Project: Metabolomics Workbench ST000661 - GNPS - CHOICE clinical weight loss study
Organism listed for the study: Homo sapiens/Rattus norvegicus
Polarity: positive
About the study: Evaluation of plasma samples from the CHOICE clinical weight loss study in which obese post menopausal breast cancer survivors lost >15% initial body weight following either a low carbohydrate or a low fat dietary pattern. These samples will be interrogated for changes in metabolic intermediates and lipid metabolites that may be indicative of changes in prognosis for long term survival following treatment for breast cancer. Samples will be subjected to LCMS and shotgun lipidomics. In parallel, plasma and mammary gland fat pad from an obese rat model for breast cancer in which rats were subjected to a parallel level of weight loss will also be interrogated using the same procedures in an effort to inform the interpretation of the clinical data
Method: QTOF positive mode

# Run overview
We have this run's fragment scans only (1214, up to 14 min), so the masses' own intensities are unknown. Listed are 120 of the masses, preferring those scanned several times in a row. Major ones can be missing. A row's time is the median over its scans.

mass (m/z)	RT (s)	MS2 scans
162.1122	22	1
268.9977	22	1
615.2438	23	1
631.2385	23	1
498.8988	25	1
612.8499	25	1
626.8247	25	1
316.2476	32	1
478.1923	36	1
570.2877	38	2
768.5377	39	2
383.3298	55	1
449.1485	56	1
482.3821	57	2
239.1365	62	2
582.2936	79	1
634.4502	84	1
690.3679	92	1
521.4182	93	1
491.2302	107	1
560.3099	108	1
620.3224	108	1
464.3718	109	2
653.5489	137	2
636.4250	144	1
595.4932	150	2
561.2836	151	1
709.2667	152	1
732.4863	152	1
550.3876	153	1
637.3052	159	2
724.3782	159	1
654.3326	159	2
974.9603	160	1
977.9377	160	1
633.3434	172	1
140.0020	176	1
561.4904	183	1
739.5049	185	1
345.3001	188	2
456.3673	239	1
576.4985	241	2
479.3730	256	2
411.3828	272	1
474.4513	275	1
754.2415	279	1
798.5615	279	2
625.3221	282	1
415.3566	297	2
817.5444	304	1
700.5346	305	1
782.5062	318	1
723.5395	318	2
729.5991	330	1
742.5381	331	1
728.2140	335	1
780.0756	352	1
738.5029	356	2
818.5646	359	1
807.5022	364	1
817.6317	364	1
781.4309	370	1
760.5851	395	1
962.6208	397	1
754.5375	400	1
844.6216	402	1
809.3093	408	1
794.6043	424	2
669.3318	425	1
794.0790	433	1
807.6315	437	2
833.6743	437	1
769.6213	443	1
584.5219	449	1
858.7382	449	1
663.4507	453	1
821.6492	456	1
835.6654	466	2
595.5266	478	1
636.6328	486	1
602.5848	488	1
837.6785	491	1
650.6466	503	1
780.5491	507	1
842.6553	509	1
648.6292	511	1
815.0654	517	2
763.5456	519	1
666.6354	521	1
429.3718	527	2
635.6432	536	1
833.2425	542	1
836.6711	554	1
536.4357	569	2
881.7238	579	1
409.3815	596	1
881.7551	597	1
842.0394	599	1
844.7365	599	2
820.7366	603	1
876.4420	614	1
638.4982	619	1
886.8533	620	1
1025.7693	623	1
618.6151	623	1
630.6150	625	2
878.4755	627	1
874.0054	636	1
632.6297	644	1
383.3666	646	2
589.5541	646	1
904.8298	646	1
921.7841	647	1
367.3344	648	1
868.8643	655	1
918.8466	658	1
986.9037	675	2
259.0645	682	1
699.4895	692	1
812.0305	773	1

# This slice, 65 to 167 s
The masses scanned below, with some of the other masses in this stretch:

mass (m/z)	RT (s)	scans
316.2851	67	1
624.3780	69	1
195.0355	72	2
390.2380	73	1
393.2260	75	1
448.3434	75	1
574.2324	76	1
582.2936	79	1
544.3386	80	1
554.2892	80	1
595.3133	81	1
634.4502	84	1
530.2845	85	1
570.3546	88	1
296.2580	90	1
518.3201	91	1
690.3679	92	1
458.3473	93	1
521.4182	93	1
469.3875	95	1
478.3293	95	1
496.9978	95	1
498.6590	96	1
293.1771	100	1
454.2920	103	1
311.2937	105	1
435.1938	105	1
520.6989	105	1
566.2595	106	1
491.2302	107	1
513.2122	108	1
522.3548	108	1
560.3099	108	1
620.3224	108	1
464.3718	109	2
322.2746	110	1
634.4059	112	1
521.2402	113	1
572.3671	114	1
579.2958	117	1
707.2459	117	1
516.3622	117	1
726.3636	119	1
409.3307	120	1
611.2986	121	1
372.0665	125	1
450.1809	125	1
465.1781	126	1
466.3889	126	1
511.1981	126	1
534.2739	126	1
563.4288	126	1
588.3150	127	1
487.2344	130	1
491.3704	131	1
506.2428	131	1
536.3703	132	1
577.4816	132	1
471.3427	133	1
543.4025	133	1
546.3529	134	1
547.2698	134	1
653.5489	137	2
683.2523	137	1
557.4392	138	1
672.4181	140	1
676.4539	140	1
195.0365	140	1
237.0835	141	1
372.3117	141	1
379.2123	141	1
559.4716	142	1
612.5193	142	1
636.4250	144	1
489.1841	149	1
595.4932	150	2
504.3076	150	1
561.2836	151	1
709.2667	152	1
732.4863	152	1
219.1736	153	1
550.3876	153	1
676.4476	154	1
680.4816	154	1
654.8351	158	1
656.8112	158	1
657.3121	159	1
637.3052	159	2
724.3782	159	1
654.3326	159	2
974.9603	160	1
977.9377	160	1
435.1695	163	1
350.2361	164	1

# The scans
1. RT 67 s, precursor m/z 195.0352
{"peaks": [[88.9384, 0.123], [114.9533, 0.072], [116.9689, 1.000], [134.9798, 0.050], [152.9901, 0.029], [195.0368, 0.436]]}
Reads as inorganic or metal-containing ion. (p = 0.80)

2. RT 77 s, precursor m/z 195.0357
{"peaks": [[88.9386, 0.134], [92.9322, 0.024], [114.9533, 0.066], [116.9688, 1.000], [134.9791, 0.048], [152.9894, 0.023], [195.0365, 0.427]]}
Reads as inorganic or metal-containing ion. (p = 0.80)

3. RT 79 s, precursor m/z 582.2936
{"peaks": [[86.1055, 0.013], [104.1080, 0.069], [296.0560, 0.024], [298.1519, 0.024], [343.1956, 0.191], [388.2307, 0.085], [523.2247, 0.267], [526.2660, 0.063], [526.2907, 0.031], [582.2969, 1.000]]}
Lipid LPC 20:4 (C28H50NO7P, [M+K]+); chains and positions are not fixed. Another ion of the same compound would help confirm this. (p = 0.90).
Fragment ions:
- 582.2969: C28H50KNO7P+ precursor
- 523.2247: C25H41KO7P+
- 104.1080: C5H14NO+

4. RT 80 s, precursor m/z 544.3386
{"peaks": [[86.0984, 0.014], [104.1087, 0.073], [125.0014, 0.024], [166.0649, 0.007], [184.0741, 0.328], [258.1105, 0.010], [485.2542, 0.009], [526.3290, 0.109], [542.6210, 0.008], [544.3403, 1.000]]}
Comes out with scan 3, and together they fit one molecule, C28H50NO7P, as [M+K]+ there and [M+H]+ here. lysophosphatidylcholine; LPC 20:4; C28H50NO7P; [M+H]+.
Fragment ions:
- 544.3403: C28H51NO7P+ precursor
- 526.3290: C28H49NO6P+
- 184.0741: C5H15NO4P+
- 125.0014: C2H6O4P+

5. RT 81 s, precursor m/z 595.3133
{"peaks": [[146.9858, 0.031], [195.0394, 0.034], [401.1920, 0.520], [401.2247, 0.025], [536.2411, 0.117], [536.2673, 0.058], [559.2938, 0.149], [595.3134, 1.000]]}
Precursor loses 2 H2O to 559.2938, C3H9N to 536.2411.

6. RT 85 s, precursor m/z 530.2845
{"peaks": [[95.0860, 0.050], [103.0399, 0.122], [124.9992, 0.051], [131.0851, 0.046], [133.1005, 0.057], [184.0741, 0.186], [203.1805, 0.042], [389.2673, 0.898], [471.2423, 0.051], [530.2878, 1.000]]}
Composition C26H45NO8P+; not identified further. (p = 0.97). Likely class: Glycerophospholipids.
Fragment ions:
- 530.2878: C26H45NO8P+ precursor
- 389.2673: C24H37O4+
- 203.1805: C15H23+
- 184.0741: C5H15NO4P+
- 133.1005: C10H13+
- 131.0851: C10H11+
- 124.9992: C2H6O4P+
- 103.0399: C4H7O3+
- 95.0860: C7H11+

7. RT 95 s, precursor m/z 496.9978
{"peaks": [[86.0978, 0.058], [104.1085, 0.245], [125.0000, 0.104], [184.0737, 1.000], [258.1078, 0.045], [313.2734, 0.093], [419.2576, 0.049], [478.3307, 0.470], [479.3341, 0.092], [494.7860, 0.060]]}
Fragments with one fitting formula: 104.1085 C5H14NO+, 86.0978 C5H12N+. Commonly read as 104.1085 (choline), though other structures fit.

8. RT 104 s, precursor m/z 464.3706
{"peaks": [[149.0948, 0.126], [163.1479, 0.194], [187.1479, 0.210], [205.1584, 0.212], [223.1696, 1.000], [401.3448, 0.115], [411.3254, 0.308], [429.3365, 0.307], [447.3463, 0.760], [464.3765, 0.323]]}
Ion formula probably C28H50NO4+. (p = 0.81).
Fragment ions:
- 464.3765: C28H50NO4+ precursor
- 447.3463: C28H47O4+
- 429.3365: C28H45O3+
- 411.3254: C28H43O2+
- 401.3448: C27H45O2+
- 223.1696: C14H23O2+
- 205.1584: C14H21O+
- 187.1479: C14H19+
- 163.1479: C12H19+

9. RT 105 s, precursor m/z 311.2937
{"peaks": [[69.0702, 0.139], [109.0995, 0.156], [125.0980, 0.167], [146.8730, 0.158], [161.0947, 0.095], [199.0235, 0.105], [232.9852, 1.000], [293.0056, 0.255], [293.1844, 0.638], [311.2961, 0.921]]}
Ion formula probably C20H39O2+. Much of the strong signal is not assigned to this ion.

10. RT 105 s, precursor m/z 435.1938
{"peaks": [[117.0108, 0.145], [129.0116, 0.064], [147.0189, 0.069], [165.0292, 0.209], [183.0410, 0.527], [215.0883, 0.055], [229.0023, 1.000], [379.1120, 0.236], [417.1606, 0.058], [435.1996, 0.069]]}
Ranked ion formulas (unconfirmed): C22H31N2O5S+ 0.21.

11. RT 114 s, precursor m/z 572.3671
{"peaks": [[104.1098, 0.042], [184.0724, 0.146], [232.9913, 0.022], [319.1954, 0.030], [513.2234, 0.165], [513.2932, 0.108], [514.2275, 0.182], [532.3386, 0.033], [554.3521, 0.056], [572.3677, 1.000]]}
Ion formula probably C28H56NNaO7P+.

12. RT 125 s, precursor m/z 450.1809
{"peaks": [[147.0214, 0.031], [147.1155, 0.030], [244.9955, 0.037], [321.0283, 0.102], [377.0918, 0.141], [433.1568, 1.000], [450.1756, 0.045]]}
Precursor loses NH3 to 433.1568.

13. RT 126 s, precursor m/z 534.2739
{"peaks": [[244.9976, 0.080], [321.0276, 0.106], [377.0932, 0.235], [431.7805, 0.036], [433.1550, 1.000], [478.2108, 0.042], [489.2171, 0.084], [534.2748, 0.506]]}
Ranked ion formulas (unconfirmed): C29H41KN3O4+ 0.46.

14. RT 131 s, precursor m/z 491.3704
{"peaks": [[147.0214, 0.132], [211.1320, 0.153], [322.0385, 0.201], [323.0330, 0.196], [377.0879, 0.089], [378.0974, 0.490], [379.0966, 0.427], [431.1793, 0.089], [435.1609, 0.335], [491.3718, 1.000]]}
Ion formula probably C30H51O5+.

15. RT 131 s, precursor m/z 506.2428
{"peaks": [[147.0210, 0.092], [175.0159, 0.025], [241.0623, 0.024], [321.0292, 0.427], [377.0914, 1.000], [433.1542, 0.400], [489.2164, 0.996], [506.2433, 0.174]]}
C23H42NO7P2+; most likely C23H38O7P2 as [M+NH4]+. No structure assigned. (p = 0.81).
Possible structures for C23H38O7P2 [M+NH4]+ (probability):
- CC(C)(C)c1cc(C(C)(C)C)c(OP2OCC3(CO2)COP(=O)(O)OC3)c(C(C)(C)C)c1 (in silico) (18%)
- other (82%)
Fragment ions:
- 506.2433: C23H42NO7P2+ precursor
- 489.2164: C23H39O7P2+
- 433.1542: C19H31O7P2+
- 377.0914: C15H23O7P2+
- 321.0292: C11H15O7P2+
- 147.0210: C5H8O3P+

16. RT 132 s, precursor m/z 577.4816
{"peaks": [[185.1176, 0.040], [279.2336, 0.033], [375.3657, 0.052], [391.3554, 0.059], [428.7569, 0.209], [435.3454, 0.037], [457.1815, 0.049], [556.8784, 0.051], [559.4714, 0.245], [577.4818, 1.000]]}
Ion formula probably C36H65O5+. (p = 0.87).
Fragment ions:
- 577.4818: C36H65O5+ precursor
- 559.4714: C36H63O4+
- 435.3454: C27H47O4+
- 391.3554: C26H47O2+
- 375.3657: C26H47O+
- 279.2336: C18H31O2+
- 185.1176: C10H17O3+

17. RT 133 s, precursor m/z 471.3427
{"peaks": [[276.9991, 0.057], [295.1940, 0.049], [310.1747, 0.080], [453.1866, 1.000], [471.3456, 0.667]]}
Composition C28H48NaO4+; not identified further. Another ion of the same compound would help confirm this. Much of the strong signal is not assigned to this ion.

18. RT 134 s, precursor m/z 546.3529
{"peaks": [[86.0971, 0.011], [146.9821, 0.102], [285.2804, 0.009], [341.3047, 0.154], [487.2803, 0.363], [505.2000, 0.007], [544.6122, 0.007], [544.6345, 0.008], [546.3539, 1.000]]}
Likely the lipid LPC 18:0 (C26H54NO7P, [M+Na]+). (p = 0.74).
Fragment ions:
- 546.3539: C26H54NNaO7P+ precursor
- 487.2803: C23H45NaO7P+
- 341.3047: C21H41O3+
- 146.9821: C2H5NaO4P+

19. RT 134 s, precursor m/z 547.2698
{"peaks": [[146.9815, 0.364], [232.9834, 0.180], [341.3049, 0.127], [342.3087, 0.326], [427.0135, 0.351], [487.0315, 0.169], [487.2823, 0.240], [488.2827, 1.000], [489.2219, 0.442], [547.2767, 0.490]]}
Ion formula probably C25H45N2O7P2+. Another ion of the same compound would help confirm this.

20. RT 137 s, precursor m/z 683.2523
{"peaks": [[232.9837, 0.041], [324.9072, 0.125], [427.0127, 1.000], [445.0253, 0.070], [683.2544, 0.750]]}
Ranked ion formulas (unconfirmed): C25H48O19P+ 0.11.

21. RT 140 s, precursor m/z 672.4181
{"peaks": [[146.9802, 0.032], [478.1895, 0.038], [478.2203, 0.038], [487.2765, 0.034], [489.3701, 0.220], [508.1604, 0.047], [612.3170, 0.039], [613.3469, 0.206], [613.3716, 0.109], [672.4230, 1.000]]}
A weak lead: PC 25:1;O, C33H64NO9P, [M+Na]+. (p = 0.70).
Fragment ions:
- 672.4230: C33H64NNaO9P+ precursor
- 613.3469: C30H55NaO9P+
- 146.9802: C3HNO6+•

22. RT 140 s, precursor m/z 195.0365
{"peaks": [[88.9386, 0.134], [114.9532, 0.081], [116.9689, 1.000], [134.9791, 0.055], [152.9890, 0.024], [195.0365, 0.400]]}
Reads as inorganic or metal-containing ion. (p = 0.80)

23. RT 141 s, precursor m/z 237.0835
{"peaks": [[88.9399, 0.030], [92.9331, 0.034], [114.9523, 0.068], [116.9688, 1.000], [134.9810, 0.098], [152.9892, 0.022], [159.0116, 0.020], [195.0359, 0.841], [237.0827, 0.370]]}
Reads as inorganic or metal-containing ion. (p = 0.93)

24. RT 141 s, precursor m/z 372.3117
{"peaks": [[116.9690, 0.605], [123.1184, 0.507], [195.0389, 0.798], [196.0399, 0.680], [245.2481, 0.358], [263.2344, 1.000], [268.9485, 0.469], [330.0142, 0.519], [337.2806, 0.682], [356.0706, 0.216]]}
Ion formula probably C21H42NO4+.

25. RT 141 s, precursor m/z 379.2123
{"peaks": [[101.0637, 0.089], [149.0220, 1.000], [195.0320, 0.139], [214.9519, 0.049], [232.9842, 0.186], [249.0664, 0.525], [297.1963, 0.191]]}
Ion formula probably C21H31O6+. A better scan would help confirm this.

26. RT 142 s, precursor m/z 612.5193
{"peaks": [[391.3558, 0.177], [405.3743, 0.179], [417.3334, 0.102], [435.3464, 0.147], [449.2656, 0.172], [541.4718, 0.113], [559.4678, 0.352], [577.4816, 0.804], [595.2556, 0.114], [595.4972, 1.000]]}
Ion formula probably C36H70NO6+. Another ion of the same compound would help confirm this. (p = 0.89).
Fragment ions:
- 595.4972: C36H67O6+
- 577.4816: C36H65O5+
- 405.3743: C27H49O2+
- 391.3558: C26H47O2+

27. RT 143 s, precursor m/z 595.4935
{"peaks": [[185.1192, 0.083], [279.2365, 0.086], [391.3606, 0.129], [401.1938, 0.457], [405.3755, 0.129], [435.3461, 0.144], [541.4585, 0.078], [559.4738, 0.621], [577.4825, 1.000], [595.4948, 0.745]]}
C36H67O6+; most likely C36H66O6 as [M+H]+. No structure assigned. (p = 0.82).
Possible structures for C36H66O6 [M+H]+ (probability):
- CCCCCCC(O)CC=CCCCCCCC(C(=O)O)C(=CCC(O)CCCCCC)CCCCCCCC(=O)O (5%)
- CCCCCCC(O)CC=CCCCCCCC(C(=O)O)C(=CCCCCCCCCO)CCCCCCCC(=O)O (4%)
- other (91%)
Fragment ions:
- 595.4948: C36H67O6+ precursor
- 577.4825: C36H65O5+
- 559.4738: C36H63O4+
- 541.4585: C36H61O3+
- 435.3461: C27H47O4+
- 405.3755: C27H49O2+
- 391.3606: C26H47O2+

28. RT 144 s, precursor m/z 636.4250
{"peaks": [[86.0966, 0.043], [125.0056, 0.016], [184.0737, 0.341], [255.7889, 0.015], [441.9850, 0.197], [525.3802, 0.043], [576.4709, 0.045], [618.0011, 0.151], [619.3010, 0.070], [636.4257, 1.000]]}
Ion formula probably C32H63NO9P+.

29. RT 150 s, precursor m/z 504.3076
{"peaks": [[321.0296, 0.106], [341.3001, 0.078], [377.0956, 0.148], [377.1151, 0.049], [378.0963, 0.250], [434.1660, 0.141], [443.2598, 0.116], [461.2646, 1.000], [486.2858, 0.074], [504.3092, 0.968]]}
Likely the lipid LPE 18:0 (C23H48NO7P, [M+Na]+). A better scan would help confirm this. (p = 0.77).
Fragment ions:
- 504.3092: C23H48NNaO7P+ precursor
- 461.2646: C21H43NaO7P+

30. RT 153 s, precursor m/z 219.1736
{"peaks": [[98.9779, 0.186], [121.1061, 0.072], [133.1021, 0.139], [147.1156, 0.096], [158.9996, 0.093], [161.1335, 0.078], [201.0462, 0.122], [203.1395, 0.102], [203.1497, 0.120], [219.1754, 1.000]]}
Ion formula probably C15H23O+.

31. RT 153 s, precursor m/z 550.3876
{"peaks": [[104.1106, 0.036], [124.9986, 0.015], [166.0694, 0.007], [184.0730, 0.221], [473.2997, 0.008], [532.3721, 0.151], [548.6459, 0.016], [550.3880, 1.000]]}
A weak lead: LPC 20:1 or its isomer PC O-20:1, C28H56NO7P, [M+H]+. A better scan would help confirm this. (p = 0.62).
Fragment ions:
- 550.3880: C28H57NO7P+ precursor
- 184.0730: C5H15NO4P+

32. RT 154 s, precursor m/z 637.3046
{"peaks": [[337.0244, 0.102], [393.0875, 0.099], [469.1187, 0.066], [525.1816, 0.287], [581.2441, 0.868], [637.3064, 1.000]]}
Ion formula probably C33H51O8P2+. Another ion of the same compound would help confirm this. (p = 0.76).
Fragment ions:
- 637.3064: C33H51O8P2+ precursor
- 581.2441: C29H43O8P2+
- 525.1816: C25H35O8P2+
- 469.1187: C21H27O8P2+
- 393.0875: C15H23O8P2+

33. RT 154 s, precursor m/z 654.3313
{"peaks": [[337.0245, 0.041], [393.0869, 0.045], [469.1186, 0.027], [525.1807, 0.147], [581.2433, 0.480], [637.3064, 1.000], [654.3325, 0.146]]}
[M+NH4]+ of C33H50O8P2; best candidate, uncertain: CC(C)(C)c1ccc(OP2(=O)OCC3(CO2)COP(=O)(Oc2ccc(C(C)(C)C)cc2C(C)(C)C)OC3)c(C(C)(C)C)c1. (p = 0.63).
Possible structures for C33H50O8P2 [M+NH4]+ (probability):
- CC(C)(C)c1ccc(OP2(=O)OCC3(CO2)COP(=O)(Oc2ccc(C(C)(C)C)cc2C(C)(C)C)OC3)c(C(C)(C)C)c1 (63%)
- other (37%)
Fragment ions:
- 654.3325: C33H54NO8P2+ precursor
- 637.3064: C33H51O8P2+
- 581.2433: C29H43O8P2+
- 525.1807: C25H35O8P2+
- 393.0869: C15H23O8P2+

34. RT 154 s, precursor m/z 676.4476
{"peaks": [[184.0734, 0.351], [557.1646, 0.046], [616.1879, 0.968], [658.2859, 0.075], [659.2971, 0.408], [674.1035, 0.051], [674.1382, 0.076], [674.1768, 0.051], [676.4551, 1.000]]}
Ion formula probably C35H67NO9P+. A better scan would help confirm this.

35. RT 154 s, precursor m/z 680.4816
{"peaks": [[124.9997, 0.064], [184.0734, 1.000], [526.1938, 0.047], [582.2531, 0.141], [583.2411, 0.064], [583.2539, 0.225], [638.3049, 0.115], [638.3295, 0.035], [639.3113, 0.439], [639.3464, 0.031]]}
C35H71NO9P+; most likely C35H70NO9P as [M+H]+. No structure assigned. (p = 0.72). Likely class: Glycerophospholipids.
Fragment ions:
- 184.0734: C5H15NO4P+
- 124.9997: C2H6O4P+

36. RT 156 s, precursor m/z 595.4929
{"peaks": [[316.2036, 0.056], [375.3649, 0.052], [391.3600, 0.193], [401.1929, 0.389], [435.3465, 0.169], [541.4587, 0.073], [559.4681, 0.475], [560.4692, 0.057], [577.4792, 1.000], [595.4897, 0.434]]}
Composition C36H67O6+; not identified further. A better scan would help confirm this.

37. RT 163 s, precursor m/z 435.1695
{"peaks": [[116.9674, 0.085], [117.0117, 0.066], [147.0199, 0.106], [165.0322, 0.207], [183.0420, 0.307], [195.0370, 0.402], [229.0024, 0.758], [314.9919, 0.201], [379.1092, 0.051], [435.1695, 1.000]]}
C19H33O7P2+; most likely C19H32O7P2 as [M+H]+. No structure assigned. (p = 0.77).
Possible structures for C19H32O7P2 [M+H]+ (probability):
- CC(C)(C)c1ccc(OP2OCC(CO)(COP(O)O)CO2)c(C(C)(C)C)c1 (in silico) (18%)
- other (82%)
Fragment ions:
- 435.1695: C19H33O7P2+ precursor
- 379.1092: C15H25O7P2+
- 229.0024: C5H11O6P2+
- 165.0322: C5H10O4P+
- 147.0199: C5H8O3P+

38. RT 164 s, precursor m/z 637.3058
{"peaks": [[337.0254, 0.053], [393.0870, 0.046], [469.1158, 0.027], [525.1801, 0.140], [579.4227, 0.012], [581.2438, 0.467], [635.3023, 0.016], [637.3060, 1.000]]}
Appears at about the same time as scan 33, and the two masses fit one molecule, C33H50O8P2, as [M+NH4]+ there and [M+H]+ here. The ion is then C33H51O8P2+.
Fragment ions:
- 581.2438: C29H43O8P2+
- 525.1801: C25H35O8P2+
- 469.1158: C21H27O8P2+
- 393.0870: C15H23O8P2+

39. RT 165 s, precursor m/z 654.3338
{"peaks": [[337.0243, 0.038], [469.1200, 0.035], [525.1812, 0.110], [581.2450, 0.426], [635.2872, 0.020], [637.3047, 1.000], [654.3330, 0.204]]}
[M+NH4]+ of C33H50O8P2; best candidate, uncertain: CC(C)(C)c1ccc(OP2(=O)OCC3(CO2)COP(=O)(Oc2ccc(C(C)(C)C)cc2C(C)(C)C)OC3)c(C(C)(C)C)c1. (p = 0.63).
Possible structures for C33H50O8P2 [M+NH4]+ (probability):
- CC(C)(C)c1ccc(OP2(=O)OCC3(CO2)COP(=O)(Oc2ccc(C(C)(C)C)cc2C(C)(C)C)OC3)c(C(C)(C)C)c1 (63%)
- other (37%)
Fragment ions:
- 654.3330: C33H54NO8P2+ precursor
- 637.3047: C33H51O8P2+
- 581.2450: C29H43O8P2+
- 525.1812: C25H35O8P2+

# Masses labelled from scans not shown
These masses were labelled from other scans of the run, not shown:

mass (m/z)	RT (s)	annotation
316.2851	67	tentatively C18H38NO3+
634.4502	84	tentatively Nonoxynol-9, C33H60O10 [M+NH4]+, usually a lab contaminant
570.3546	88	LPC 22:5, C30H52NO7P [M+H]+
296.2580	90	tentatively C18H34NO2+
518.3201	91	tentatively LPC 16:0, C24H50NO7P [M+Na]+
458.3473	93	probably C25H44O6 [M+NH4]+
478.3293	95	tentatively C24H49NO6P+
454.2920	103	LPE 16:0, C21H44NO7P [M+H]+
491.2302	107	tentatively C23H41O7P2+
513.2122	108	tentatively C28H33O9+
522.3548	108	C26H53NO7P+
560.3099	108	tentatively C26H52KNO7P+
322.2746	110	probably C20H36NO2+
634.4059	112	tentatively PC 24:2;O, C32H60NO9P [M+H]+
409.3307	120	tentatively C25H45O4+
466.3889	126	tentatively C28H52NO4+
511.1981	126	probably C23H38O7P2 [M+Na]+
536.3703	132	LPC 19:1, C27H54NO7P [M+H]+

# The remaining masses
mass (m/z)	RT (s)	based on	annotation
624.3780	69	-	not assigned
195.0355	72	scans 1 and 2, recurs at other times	probably an inorganic or metal-containing ion (perhaps background, or a peak's tail)
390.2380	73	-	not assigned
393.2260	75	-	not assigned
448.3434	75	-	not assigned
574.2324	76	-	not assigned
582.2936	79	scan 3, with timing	probably [M+K]+ of the molecule that gives 544.3386 (LPC 20:4)
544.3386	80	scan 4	LPC 20:4, C28H50NO7P [M+H]+
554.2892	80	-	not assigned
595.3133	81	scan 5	not assigned
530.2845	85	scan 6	C26H45NO8P+
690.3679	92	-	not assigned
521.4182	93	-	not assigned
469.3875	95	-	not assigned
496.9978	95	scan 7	not assigned
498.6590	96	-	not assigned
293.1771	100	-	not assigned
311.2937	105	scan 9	tentatively C20H39O2+ (the spectrum may be mixed)
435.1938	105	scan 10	not assigned
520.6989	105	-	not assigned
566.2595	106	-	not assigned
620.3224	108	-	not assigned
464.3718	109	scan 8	tentatively C28H50NO4+
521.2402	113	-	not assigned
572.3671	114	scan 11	tentatively C28H56NNaO7P+
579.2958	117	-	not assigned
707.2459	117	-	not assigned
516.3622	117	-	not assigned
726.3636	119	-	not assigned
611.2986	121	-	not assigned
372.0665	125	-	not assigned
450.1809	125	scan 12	not assigned
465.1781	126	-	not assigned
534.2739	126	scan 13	not assigned
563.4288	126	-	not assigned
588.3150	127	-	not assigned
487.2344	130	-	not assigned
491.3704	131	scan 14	tentatively C30H51O5+
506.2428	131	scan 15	probably C23H38O7P2 [M+NH4]+
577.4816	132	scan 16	tentatively C36H65O5+
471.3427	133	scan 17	probably C28H48NaO4+ (the spectrum may be mixed)
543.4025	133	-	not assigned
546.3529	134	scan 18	likely LPC 18:0, C26H54NO7P [M+Na]+
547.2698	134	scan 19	tentatively C25H45N2O7P2+
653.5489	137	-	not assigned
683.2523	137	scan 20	not assigned
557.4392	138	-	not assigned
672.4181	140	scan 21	tentatively PC 25:1;O, C33H64NO9P [M+Na]+
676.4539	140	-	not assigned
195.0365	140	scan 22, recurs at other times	probably an inorganic or metal-containing ion (perhaps background, or a peak's tail)
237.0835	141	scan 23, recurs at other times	probably an inorganic or metal-containing ion (perhaps background, or a peak's tail)
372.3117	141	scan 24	tentatively C21H42NO4+
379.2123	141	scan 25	tentatively C21H31O6+
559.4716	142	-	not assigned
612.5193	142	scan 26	tentatively C36H70NO6+
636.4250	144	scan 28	tentatively C32H63NO9P+
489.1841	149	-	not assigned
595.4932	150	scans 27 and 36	probably C36H66O6 [M+H]+
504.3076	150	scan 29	likely LPE 18:0, C23H48NO7P [M+Na]+
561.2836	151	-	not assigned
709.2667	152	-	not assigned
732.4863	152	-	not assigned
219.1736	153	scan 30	tentatively C15H23O+
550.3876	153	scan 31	tentatively LPC 20:1 or its isomer PC O-20:1, C28H56NO7P [M+H]+
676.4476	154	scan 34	tentatively C35H67NO9P+
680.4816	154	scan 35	probably C35H70NO9P [M+H]+
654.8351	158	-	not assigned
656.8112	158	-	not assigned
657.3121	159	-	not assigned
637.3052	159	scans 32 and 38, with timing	probably [M+H]+ of the molecule that gives 654.3326 (C33H50O8P2), usually a lab contaminant
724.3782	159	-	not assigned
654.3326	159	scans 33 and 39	tentatively CC(C)(C)c1ccc(OP2(=O)OCC3(CO2)COP(=O)(Oc2ccc(C(C)(C)C)cc2C(C)(C)C)OC3)c(C(C)(C)C)c1, C33H50O8P2 [M+NH4]+, usually a lab contaminant
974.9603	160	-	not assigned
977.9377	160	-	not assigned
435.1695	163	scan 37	probably C19H32O7P2 [M+H]+
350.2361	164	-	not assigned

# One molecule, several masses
- At 80 s, 2 masses probably come from one molecule, LPC 20:4 (C28H50NO7P): 544.3386 [M+H]+ and 582.2936 [M+K]+.
- At 159 s, 2 masses probably come from one molecule, tentatively CC(C)(C)c1ccc(OP2(=O)OCC3(CO2)COP(=O)(Oc2ccc(C(C)(C)C)cc2C(C)(C)C)OC3)c(C(C)(C)C)c1 (C33H50O8P2), usually a lab contaminant: 654.3326 [M+NH4]+ and 637.3052 [M+H]+.